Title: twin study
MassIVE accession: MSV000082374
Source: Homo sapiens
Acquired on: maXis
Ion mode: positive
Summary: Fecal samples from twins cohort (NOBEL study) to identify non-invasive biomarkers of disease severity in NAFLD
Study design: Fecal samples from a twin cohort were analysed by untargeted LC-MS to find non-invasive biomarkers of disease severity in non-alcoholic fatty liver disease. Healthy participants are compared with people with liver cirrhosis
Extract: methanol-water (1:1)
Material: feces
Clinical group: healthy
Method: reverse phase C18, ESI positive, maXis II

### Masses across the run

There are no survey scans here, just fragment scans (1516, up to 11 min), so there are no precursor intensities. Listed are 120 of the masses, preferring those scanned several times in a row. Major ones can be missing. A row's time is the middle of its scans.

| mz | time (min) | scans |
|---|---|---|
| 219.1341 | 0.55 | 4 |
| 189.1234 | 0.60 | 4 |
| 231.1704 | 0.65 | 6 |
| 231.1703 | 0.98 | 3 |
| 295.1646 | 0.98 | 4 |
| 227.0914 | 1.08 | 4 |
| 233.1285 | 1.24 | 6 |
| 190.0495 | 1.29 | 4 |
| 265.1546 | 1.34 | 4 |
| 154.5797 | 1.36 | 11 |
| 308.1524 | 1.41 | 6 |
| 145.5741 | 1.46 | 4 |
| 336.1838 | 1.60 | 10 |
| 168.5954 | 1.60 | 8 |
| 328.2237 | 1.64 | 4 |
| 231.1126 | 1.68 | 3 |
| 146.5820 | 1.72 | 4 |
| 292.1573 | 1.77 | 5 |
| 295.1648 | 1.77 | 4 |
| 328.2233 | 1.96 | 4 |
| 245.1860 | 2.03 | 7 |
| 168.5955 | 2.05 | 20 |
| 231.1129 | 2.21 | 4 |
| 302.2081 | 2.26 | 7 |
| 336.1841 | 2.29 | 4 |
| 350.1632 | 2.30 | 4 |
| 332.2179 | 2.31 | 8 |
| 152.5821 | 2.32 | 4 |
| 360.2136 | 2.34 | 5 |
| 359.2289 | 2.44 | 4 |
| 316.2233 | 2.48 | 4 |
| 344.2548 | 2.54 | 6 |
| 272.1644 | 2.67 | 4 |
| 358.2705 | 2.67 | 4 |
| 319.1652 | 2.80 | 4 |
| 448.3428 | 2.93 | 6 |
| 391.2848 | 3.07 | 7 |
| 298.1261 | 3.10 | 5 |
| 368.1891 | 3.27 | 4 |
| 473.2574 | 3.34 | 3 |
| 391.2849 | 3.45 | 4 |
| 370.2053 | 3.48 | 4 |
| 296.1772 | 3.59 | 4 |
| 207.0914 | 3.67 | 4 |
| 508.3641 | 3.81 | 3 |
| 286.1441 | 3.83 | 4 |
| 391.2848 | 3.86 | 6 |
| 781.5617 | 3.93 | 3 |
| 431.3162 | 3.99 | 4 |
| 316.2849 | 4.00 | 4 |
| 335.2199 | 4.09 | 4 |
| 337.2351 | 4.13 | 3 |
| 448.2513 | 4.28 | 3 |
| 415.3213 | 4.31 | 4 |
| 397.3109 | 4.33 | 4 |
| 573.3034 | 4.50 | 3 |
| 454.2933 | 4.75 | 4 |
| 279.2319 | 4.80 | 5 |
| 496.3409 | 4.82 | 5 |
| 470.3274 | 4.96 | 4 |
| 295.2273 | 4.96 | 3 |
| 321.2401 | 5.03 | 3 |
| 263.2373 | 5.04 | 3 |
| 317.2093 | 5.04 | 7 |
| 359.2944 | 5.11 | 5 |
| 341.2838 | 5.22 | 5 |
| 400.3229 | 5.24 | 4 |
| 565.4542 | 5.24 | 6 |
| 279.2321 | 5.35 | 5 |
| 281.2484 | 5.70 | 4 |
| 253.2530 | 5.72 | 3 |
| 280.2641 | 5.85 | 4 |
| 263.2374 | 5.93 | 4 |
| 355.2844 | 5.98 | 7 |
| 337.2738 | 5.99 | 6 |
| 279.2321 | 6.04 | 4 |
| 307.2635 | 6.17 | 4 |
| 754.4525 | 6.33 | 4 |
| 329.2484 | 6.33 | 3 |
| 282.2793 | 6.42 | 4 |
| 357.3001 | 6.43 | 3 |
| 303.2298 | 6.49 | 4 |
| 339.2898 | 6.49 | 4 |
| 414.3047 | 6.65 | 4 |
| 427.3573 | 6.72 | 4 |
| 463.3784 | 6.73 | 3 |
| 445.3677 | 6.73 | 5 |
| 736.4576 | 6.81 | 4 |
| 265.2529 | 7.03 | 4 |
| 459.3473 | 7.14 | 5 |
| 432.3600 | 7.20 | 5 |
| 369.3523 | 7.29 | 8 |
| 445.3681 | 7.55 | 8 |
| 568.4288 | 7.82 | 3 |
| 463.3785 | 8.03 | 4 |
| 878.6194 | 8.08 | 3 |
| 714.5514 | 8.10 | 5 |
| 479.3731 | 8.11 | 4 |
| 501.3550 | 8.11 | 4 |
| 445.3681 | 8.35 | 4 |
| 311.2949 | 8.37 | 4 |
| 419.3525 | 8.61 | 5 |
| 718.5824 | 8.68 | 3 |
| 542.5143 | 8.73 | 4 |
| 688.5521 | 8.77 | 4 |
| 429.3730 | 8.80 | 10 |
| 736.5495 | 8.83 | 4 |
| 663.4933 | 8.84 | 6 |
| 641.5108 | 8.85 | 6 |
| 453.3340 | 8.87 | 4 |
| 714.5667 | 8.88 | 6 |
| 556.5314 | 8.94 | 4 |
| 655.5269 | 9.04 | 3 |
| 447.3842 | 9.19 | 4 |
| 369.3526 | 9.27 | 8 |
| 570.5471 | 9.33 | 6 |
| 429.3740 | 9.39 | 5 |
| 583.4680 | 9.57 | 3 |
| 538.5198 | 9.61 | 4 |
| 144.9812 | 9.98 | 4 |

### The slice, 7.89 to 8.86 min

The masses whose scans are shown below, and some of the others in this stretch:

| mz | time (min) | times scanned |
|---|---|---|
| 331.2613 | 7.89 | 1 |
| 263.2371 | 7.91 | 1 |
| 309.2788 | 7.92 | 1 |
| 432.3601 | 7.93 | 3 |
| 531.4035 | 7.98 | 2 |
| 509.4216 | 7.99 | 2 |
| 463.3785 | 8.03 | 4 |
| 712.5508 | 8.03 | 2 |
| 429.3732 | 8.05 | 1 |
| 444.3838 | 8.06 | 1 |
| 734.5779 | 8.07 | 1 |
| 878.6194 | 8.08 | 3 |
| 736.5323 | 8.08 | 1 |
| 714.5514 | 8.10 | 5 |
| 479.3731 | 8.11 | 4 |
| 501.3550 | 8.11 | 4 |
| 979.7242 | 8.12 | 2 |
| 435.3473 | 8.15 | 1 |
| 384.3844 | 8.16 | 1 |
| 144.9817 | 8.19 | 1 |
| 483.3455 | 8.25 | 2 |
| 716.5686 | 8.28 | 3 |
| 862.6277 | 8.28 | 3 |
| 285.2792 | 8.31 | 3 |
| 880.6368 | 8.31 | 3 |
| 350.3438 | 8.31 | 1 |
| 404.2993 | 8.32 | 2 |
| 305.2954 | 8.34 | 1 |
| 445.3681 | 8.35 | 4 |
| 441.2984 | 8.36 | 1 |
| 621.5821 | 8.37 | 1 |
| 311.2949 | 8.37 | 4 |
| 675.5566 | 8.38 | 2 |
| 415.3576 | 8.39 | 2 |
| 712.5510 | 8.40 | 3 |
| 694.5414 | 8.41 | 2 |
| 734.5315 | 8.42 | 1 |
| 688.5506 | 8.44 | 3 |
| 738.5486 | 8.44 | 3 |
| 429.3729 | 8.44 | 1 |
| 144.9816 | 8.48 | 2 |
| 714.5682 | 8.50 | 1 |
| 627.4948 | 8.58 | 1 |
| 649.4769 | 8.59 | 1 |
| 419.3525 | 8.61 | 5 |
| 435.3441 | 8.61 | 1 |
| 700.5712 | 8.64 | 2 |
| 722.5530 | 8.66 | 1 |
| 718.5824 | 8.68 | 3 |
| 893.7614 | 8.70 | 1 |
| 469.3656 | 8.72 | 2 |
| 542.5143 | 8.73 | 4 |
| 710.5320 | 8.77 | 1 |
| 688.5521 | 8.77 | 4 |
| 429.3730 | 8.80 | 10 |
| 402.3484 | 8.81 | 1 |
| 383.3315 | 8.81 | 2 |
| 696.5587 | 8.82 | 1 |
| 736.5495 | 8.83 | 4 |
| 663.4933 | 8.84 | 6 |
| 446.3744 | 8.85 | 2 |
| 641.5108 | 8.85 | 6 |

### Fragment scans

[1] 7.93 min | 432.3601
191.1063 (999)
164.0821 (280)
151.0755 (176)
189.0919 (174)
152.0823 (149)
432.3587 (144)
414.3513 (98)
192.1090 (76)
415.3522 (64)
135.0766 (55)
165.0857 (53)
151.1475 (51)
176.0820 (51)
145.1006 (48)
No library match. Formula candidates: C24H51NO3P+, score 0.18. Fragments with one fitting formula: 151.1475 C11H19+.

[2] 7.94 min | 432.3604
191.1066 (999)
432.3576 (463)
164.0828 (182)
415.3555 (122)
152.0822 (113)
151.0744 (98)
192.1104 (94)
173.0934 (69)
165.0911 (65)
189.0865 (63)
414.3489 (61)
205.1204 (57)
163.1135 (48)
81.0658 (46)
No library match. Formula candidates: C24H51NO3P+, score 0.27. Fragments with one fitting formula: 165.0911 C10H13O2+.

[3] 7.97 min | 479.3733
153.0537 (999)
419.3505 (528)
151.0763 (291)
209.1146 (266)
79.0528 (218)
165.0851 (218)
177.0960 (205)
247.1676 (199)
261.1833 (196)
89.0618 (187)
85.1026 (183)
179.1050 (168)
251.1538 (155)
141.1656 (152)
Composition C29H51O5+; not identified further.

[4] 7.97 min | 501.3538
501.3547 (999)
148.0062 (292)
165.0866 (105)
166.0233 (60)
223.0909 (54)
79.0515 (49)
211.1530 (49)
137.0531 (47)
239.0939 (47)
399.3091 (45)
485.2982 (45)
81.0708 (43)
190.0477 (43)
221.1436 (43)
Composition C29H50NaO5+; not identified further. This ion alone may not settle the call.

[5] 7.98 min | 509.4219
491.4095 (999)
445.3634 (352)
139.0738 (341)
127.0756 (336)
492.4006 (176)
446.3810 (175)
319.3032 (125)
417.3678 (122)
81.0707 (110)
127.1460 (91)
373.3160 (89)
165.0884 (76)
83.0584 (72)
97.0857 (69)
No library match. Formula: undetermined. Neutral losses: H2O to 491.4095. Fragments with one fitting formula: 127.0756 C7H11O2+.

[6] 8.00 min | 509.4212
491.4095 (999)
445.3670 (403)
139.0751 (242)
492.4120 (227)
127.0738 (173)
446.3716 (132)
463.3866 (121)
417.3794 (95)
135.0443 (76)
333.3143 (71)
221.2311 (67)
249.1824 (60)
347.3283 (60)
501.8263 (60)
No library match. Formula candidates: C31H57O5+, score 0.93. The first would be C31H56O5 as [M+H]+. Under C31H57O5+: fragments: 491.4095 C31H55O4+, 445.3670 C29H49O3+, 347.3283 C24H43O+, 333.3143 C23H41O+, 139.0751 C8H11O2+, 135.0443 C8H7O2+. Neutral losses: H2O to 491.4095.

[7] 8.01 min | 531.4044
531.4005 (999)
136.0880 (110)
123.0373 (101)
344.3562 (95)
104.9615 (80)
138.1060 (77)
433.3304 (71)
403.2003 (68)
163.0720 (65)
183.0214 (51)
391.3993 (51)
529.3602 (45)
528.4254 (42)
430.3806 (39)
Tentative composition C33H55O5+.

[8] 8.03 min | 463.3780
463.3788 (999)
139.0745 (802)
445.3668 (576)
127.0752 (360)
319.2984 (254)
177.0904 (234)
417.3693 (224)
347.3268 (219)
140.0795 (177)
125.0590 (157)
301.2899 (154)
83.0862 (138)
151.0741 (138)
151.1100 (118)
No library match. Formula candidates: C29H51O4+, score 0.96. The first would be C29H50O4 as [M+H]+. Under C29H51O4+: assigned product ions: 445.3668 C29H49O3+, 319.2984 C22H39O+, 177.0904 C11H13O2+, 151.0741 C9H11O2+, 139.0745 C8H11O2+, 127.0752 C7H11O2+, 125.0590 C7H9O2+, 83.0862 C6H11+. Neutral losses: H2O to 445.3668.

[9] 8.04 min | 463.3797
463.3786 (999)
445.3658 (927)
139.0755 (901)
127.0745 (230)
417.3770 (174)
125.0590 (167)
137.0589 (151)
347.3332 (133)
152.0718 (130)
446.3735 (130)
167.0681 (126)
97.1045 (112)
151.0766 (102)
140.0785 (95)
Ion C29H51O4+, likely [M+H]+ of C29H50O4; structure open.
Structure candidates for C29H50O4 [M+H]+, most likely first: Alpha-Tocospiro A, CC(=O)C1(O)C(C)=C(C)C(=O)C12CCC(C)(CCCC(C)CCCC(C)CCCC(C)C)O2 0.15; CC(=O)C12OC(C)(CCCC(C)CCCC(C)CCCC(C)C)CCC1(O)C(=O)C(C)=C2C 0.09; CC1=C(CCC(C)(O)CCCC(C)CCCC(C)CCCC(C)C)C(=O)C2(C)OC2(C)C1=O 0.05; CC1=C(C)C(=O)C2(C)OC(C)(CCCC(C)CCCC(C)CCCC(C)C)CCC2(O)C1=O 0.04; CC1=C(C)C(=O)C2(CCC(C)(O)CCCC(C)CCCC(C)CCCC(C)C)OC2(C)C1=O 0.04; not listed 0.63
Peak formulas, by exact mass: 463.3786: precursor; 446.3735: C29H50O3+•; 445.3658: C29H49O3+ (H2O lost); 139.0755: C8H11O2+; 137.0589: C8H9O2+; 127.0745: C7H11O2+; 125.0590: C7H9O2+

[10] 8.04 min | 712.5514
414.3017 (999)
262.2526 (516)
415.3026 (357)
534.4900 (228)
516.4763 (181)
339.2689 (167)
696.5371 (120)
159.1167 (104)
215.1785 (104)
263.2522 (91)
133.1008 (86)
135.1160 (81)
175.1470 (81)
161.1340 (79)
Ion C44H74NO6+, likely [M+H]+ of C44H73NO6; structure open.

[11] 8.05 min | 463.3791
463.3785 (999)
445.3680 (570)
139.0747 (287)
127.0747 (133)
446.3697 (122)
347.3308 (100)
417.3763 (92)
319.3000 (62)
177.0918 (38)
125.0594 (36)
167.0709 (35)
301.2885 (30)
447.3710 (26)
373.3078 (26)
Ion C29H51O4+, likely [M+H]+ of C29H50O4; structure open.

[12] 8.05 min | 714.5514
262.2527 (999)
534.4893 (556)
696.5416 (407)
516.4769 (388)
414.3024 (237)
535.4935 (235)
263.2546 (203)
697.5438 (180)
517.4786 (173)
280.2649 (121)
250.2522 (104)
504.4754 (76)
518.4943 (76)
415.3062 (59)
Tentatively the lipid HexCer 34:2;O3 (C40H75NO9, [M+H]+).
Peak formulas, by exact mass: 516.4769: C34H62NO2+; 504.4754: C33H62NO2+; 262.2527: C18H32N+; 250.2522: C17H32N+

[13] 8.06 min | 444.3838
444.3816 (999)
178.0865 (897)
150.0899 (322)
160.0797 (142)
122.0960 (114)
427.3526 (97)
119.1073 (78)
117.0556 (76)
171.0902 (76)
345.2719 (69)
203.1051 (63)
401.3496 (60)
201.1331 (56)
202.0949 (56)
Tentative composition C29H50NO2+.
Structure candidates for C29H49NO2 [M+H]+, most likely first: Cc1c(C)c2c(c(C)c1N=O)CCC(C)(CCCC(C)CCCC(C)CCCC(C)C)O2 0.21; not listed 0.79
Peak formulas, by exact mass: 444.3816: precursor; 203.1051: C13H15O2+; 178.0865: C10H12NO2+; 150.0899: C9H12NO+; 122.0960: C8H12N+

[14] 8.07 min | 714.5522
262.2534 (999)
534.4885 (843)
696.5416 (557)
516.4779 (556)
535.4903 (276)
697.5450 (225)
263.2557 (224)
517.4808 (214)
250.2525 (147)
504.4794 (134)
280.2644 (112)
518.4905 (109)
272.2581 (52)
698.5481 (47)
Composition C40H76NO9+; not identified further.

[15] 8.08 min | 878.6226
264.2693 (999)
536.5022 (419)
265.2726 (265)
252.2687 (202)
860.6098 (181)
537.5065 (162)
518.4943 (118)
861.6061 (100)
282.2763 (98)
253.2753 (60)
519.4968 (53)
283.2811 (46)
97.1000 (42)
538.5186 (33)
Composition C46H88NO14+; not identified further. A better scan would help confirm this.

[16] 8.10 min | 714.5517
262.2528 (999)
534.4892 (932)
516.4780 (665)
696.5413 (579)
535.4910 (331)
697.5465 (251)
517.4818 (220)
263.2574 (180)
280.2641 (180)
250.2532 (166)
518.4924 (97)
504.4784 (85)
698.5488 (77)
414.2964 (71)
Tentatively the lipid HexCer 34:2;O3 (C40H75NO9, [M+H]+).

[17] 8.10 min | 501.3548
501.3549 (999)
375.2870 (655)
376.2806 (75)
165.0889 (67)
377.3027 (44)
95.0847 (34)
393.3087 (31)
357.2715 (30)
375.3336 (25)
Tentative composition C29H50NaO5+. This ion alone may not settle the call.
Peak formulas, by exact mass: 501.3549: precursor; 165.0889: C8H14NaO2+; 95.0847: C7H11+

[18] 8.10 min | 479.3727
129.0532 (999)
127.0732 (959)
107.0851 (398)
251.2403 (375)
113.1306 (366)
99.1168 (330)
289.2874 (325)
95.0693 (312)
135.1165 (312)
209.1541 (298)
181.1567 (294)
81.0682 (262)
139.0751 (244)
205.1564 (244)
Tentative composition C29H51O5+. A better scan would help confirm this.

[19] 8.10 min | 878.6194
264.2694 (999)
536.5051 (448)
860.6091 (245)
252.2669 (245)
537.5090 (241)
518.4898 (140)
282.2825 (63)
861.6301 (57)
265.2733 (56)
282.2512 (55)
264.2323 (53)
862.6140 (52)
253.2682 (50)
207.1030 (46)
Composition C46H88NO14+; not identified further. A better scan would help confirm this.

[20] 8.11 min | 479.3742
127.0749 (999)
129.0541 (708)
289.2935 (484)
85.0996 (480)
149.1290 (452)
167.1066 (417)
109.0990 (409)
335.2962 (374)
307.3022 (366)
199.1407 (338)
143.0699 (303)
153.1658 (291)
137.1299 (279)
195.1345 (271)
Tentative composition C29H51O5+.

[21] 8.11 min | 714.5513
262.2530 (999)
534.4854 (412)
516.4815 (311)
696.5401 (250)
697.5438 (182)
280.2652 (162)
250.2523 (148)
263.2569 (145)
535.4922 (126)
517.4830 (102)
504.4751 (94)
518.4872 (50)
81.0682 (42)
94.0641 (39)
Tentatively the lipid HexCer 34:2;O3 (C40H75NO9, [M+H]+).
Peak formulas, by exact mass: 697.5438: C40H75NO8+•; 696.5401: C40H74NO8+ (H2O lost); 534.4854: C34H64NO3+; 504.4751: C33H62NO2+; 262.2530: C18H32N+; 250.2523: C17H32N+

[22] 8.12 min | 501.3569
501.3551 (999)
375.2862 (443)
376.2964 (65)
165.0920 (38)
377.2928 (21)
Tentative composition C29H50NaO5+. This ion alone may not settle the call.
Peak formulas, by exact mass: 501.3551: precursor; 376.2964: C24H40O3+•; 375.2862: C22H40NaO3+

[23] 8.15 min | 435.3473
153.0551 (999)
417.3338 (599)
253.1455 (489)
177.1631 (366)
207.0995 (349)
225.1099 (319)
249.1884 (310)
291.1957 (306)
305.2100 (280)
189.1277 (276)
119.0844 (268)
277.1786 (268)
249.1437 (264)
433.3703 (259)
Tentative composition C27H47O4+.

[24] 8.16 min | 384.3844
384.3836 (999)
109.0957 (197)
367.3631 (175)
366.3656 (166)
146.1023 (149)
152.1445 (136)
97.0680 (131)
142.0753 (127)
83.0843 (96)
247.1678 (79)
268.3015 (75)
Composition C24H50NO2+; not identified further. A better scan would help confirm this.

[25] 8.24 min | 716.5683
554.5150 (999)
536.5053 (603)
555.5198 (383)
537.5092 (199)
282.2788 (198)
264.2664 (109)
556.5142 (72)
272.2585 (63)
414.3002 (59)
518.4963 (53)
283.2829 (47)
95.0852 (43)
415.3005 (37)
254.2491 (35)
Composition C40H78NO9+; not identified further.

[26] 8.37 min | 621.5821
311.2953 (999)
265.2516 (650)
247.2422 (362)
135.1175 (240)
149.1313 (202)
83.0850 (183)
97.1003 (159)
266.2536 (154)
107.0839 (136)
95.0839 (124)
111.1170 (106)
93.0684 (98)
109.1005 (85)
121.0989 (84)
Tentative composition C40H77O4+.
Peak formulas, by exact mass: 265.2516: C18H33O+; 247.2422: C18H31+; 149.1313: C11H17+; 111.1170: C8H15+; 109.1005: C8H13+; 97.1003: C7H13+; 83.0850: C6H11+

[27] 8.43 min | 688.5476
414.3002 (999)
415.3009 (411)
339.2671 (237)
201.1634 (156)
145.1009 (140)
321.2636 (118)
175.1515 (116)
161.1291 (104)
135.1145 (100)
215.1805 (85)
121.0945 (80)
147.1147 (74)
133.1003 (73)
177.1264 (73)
[M+H]+ of C42H73NO6; a weak lead is CCCCCCCCCCCCCCCC(=O)OC1CCC2(C)C(CCC3C2CC(O)C2(C)C(C(C)CCC(=O)NCC(=O)O)CCC32)C1 or something close to it.
Structure candidates for C42H73NO6 [M+H]+, most likely first: CCCCCCCCCCCCCCCC(=O)OC1CCC2(C)C(CCC3C2CC(O)C2(C)C(C(C)CCC(=O)NCC(=O)O)CCC32)C1 0.38; CCCCCCCCCCCCCCCC(=O)OC1CC2C(CCC3CC(O)CCC32C)C2CCC(C(C)CCC(=O)NCC(=O)O)C12C (in silico) 0.07; CCCCCCCCCCCCCCCC(=O)OC1CC2CC(O)CCC2(C)C2CCC3(C)C(C(C)CCC(=O)NCC(=O)O)CCC3C12 (in silico) 0.03; not listed 0.52
Peak formulas, by exact mass: 414.3002: C26H40NO3+; 339.2671: C24H35O+; 321.2636: C17H37O5+; 201.1634: C15H21+; 177.1264: C12H17O+; 145.1009: C11H13+; 133.1003: C10H13+

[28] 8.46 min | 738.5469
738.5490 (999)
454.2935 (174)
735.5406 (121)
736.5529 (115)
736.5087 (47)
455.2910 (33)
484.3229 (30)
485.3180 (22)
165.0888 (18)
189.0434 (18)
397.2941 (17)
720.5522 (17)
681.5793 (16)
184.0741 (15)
Composition C40H77NNaO9+; not identified further. This ion alone may not settle the call.

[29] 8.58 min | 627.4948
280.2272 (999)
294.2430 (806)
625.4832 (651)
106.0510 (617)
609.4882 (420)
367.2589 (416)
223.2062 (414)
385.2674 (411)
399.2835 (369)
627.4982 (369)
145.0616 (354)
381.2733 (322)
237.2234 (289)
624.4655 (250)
Tentative composition C35H67N2O7+. A better scan would help confirm this.

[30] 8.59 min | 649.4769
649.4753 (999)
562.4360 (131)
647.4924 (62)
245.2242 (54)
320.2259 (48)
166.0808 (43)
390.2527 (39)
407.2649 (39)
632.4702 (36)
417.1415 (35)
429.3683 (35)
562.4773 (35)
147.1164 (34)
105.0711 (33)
Tentative composition C35H66N2NaO7+. This ion alone may not settle the call.

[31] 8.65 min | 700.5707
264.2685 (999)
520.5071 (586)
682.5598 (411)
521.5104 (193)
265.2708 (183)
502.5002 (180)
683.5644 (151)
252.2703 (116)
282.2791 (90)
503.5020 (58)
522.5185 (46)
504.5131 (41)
Level 3: HexCer 18:1;O2/16:0 | C40H77NO8 | [M+H]+.
Peak formulas, by exact mass: 682.5598: C40H76NO7+ (H2O lost); 520.5071: C34H66NO2+; 504.5131: C34H66NO+; 282.2791: C18H36NO+; 264.2685: C18H34N+

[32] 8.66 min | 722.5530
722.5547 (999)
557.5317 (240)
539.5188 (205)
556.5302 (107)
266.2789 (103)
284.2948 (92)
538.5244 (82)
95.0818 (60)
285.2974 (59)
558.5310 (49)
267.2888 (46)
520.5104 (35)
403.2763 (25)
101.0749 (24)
Comes out with scan 31, and together they fit one molecule, C40H77NO8, as [M+H]+ there and [M+Na]+ here. That would make the ion C40H77NNaO8+.

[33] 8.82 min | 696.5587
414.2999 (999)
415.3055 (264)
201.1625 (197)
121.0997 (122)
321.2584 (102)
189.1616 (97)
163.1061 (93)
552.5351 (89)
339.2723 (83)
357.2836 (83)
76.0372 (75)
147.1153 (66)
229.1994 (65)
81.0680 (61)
Tentative composition C44H74NO5+. This ion alone may not settle the call.
Peak formulas, by exact mass: 414.2999: C26H40NO3+; 201.1625: C15H21+; 147.1153: C11H15+

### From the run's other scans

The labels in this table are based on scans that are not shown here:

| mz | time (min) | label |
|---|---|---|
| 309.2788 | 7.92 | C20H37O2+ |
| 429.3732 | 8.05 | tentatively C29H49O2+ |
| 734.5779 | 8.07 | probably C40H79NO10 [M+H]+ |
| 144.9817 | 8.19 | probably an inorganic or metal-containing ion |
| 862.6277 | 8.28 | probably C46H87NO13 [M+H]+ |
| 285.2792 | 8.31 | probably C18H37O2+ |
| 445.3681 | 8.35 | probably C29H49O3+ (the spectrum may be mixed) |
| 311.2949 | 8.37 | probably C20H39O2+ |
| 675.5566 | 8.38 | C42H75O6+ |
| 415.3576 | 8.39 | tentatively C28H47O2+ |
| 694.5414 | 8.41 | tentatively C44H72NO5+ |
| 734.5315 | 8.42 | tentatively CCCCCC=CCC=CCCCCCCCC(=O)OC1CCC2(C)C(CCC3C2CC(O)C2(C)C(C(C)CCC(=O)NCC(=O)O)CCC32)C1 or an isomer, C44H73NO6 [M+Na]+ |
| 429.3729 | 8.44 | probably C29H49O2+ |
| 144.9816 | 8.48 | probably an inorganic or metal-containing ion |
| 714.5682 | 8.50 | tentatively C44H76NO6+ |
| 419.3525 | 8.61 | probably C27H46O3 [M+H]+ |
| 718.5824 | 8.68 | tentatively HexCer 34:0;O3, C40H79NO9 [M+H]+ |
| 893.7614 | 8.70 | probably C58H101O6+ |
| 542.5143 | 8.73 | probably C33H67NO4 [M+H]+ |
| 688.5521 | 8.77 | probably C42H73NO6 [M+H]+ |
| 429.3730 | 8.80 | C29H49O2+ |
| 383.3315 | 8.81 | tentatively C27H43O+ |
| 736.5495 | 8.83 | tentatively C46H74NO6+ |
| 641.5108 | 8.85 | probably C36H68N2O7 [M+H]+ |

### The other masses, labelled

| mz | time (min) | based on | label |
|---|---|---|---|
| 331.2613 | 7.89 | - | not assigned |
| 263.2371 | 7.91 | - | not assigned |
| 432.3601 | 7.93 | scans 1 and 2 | not assigned |
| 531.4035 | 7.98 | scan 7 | tentatively C33H55O5+ |
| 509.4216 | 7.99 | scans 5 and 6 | not assigned |
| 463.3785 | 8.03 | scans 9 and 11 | probably C29H50O4 [M+H]+ |
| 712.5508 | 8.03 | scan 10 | probably C44H73NO6 [M+H]+ |
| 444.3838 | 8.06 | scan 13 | tentatively C29H50NO2+ |
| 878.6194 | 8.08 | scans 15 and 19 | probably C46H88NO14+ |
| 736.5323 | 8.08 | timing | probably [M+Na]+ of the molecule that gives 714.5514 (tentatively HexCer 34:2;O3) |
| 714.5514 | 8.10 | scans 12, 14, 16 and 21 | tentatively HexCer 34:2;O3, C40H75NO9 [M+H]+ |
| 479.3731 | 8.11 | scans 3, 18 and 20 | probably C29H51O5+ |
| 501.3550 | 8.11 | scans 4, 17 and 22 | probably C29H50NaO5+ |
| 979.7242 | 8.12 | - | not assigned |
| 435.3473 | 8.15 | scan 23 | tentatively C27H47O4+ |
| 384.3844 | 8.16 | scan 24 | probably C24H50NO2+ |
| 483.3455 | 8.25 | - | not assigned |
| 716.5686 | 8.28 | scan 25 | probably C40H78NO9+ |
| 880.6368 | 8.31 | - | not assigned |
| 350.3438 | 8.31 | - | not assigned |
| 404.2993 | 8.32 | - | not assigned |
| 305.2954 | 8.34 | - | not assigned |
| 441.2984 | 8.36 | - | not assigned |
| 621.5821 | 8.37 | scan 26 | tentatively C40H77O4+ |
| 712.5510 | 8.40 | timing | probably [M+H]+ of the molecule that gives 734.5315 (C44H73NO6) |
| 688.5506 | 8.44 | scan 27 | tentatively CCCCCCCCCCCCCCCC(=O)OC1CCC2(C)C(CCC3C2CC(O)C2(C)C(C(C)CCC(=O)NCC(=O)O)CCC32)C1 or an isomer, C42H73NO6 [M+H]+ |
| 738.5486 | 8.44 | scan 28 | probably C40H77NNaO9+ |
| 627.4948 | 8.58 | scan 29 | tentatively C35H67N2O7+ |
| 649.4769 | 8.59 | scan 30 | tentatively C35H66N2NaO7+ |
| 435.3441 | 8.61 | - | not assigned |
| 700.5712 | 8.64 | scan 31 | HexCer 18:1;O2/16:0, C40H77NO8 [M+H]+ |
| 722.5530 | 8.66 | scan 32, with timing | probably [M+Na]+ of the molecule that gives 700.5712 (HexCer 18:1;O2/16:0) |
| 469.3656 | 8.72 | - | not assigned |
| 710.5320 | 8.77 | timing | probably [M+Na]+ of the molecule that gives 688.5521 (C42H73NO6) |
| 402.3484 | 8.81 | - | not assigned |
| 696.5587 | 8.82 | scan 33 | tentatively C44H74NO5+ |
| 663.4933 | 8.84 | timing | probably [M+Na]+ of the molecule that gives 641.5108 (C36H68N2O7) |
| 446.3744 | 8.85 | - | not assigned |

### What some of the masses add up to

- At 8.10 min, 2 masses probably come from one molecule, tentatively HexCer 34:2;O3 (C40H75NO9): 714.5514 [M+H]+ and 736.5323 [M+Na]+.
- At 8.42 min, 2 masses probably come from one molecule, tentatively CCCCCC=CCC=CCCCCCCCC(=O)OC1CCC2(C)C(CCC3C2CC(O)C2(C)C(C(C)CCC(=O)NCC(=O)O)CCC32)C1 or an isomer (C44H73NO6): 734.5315 [M+Na]+ and 712.5510 [M+H]+.
- At 8.64 min, 2 masses probably come from one molecule, HexCer 18:1;O2/16:0 (C40H77NO8): 700.5712 [M+H]+ and 722.5530 [M+Na]+.
- At 8.77 min, 2 masses probably come from one molecule, C42H73NO6: 688.5521 [M+H]+ and 710.5320 [M+Na]+.
- At 8.85 min, 2 masses probably come from one molecule, C36H68N2O7: 641.5108 [M+H]+ and 663.4933 [M+Na]+.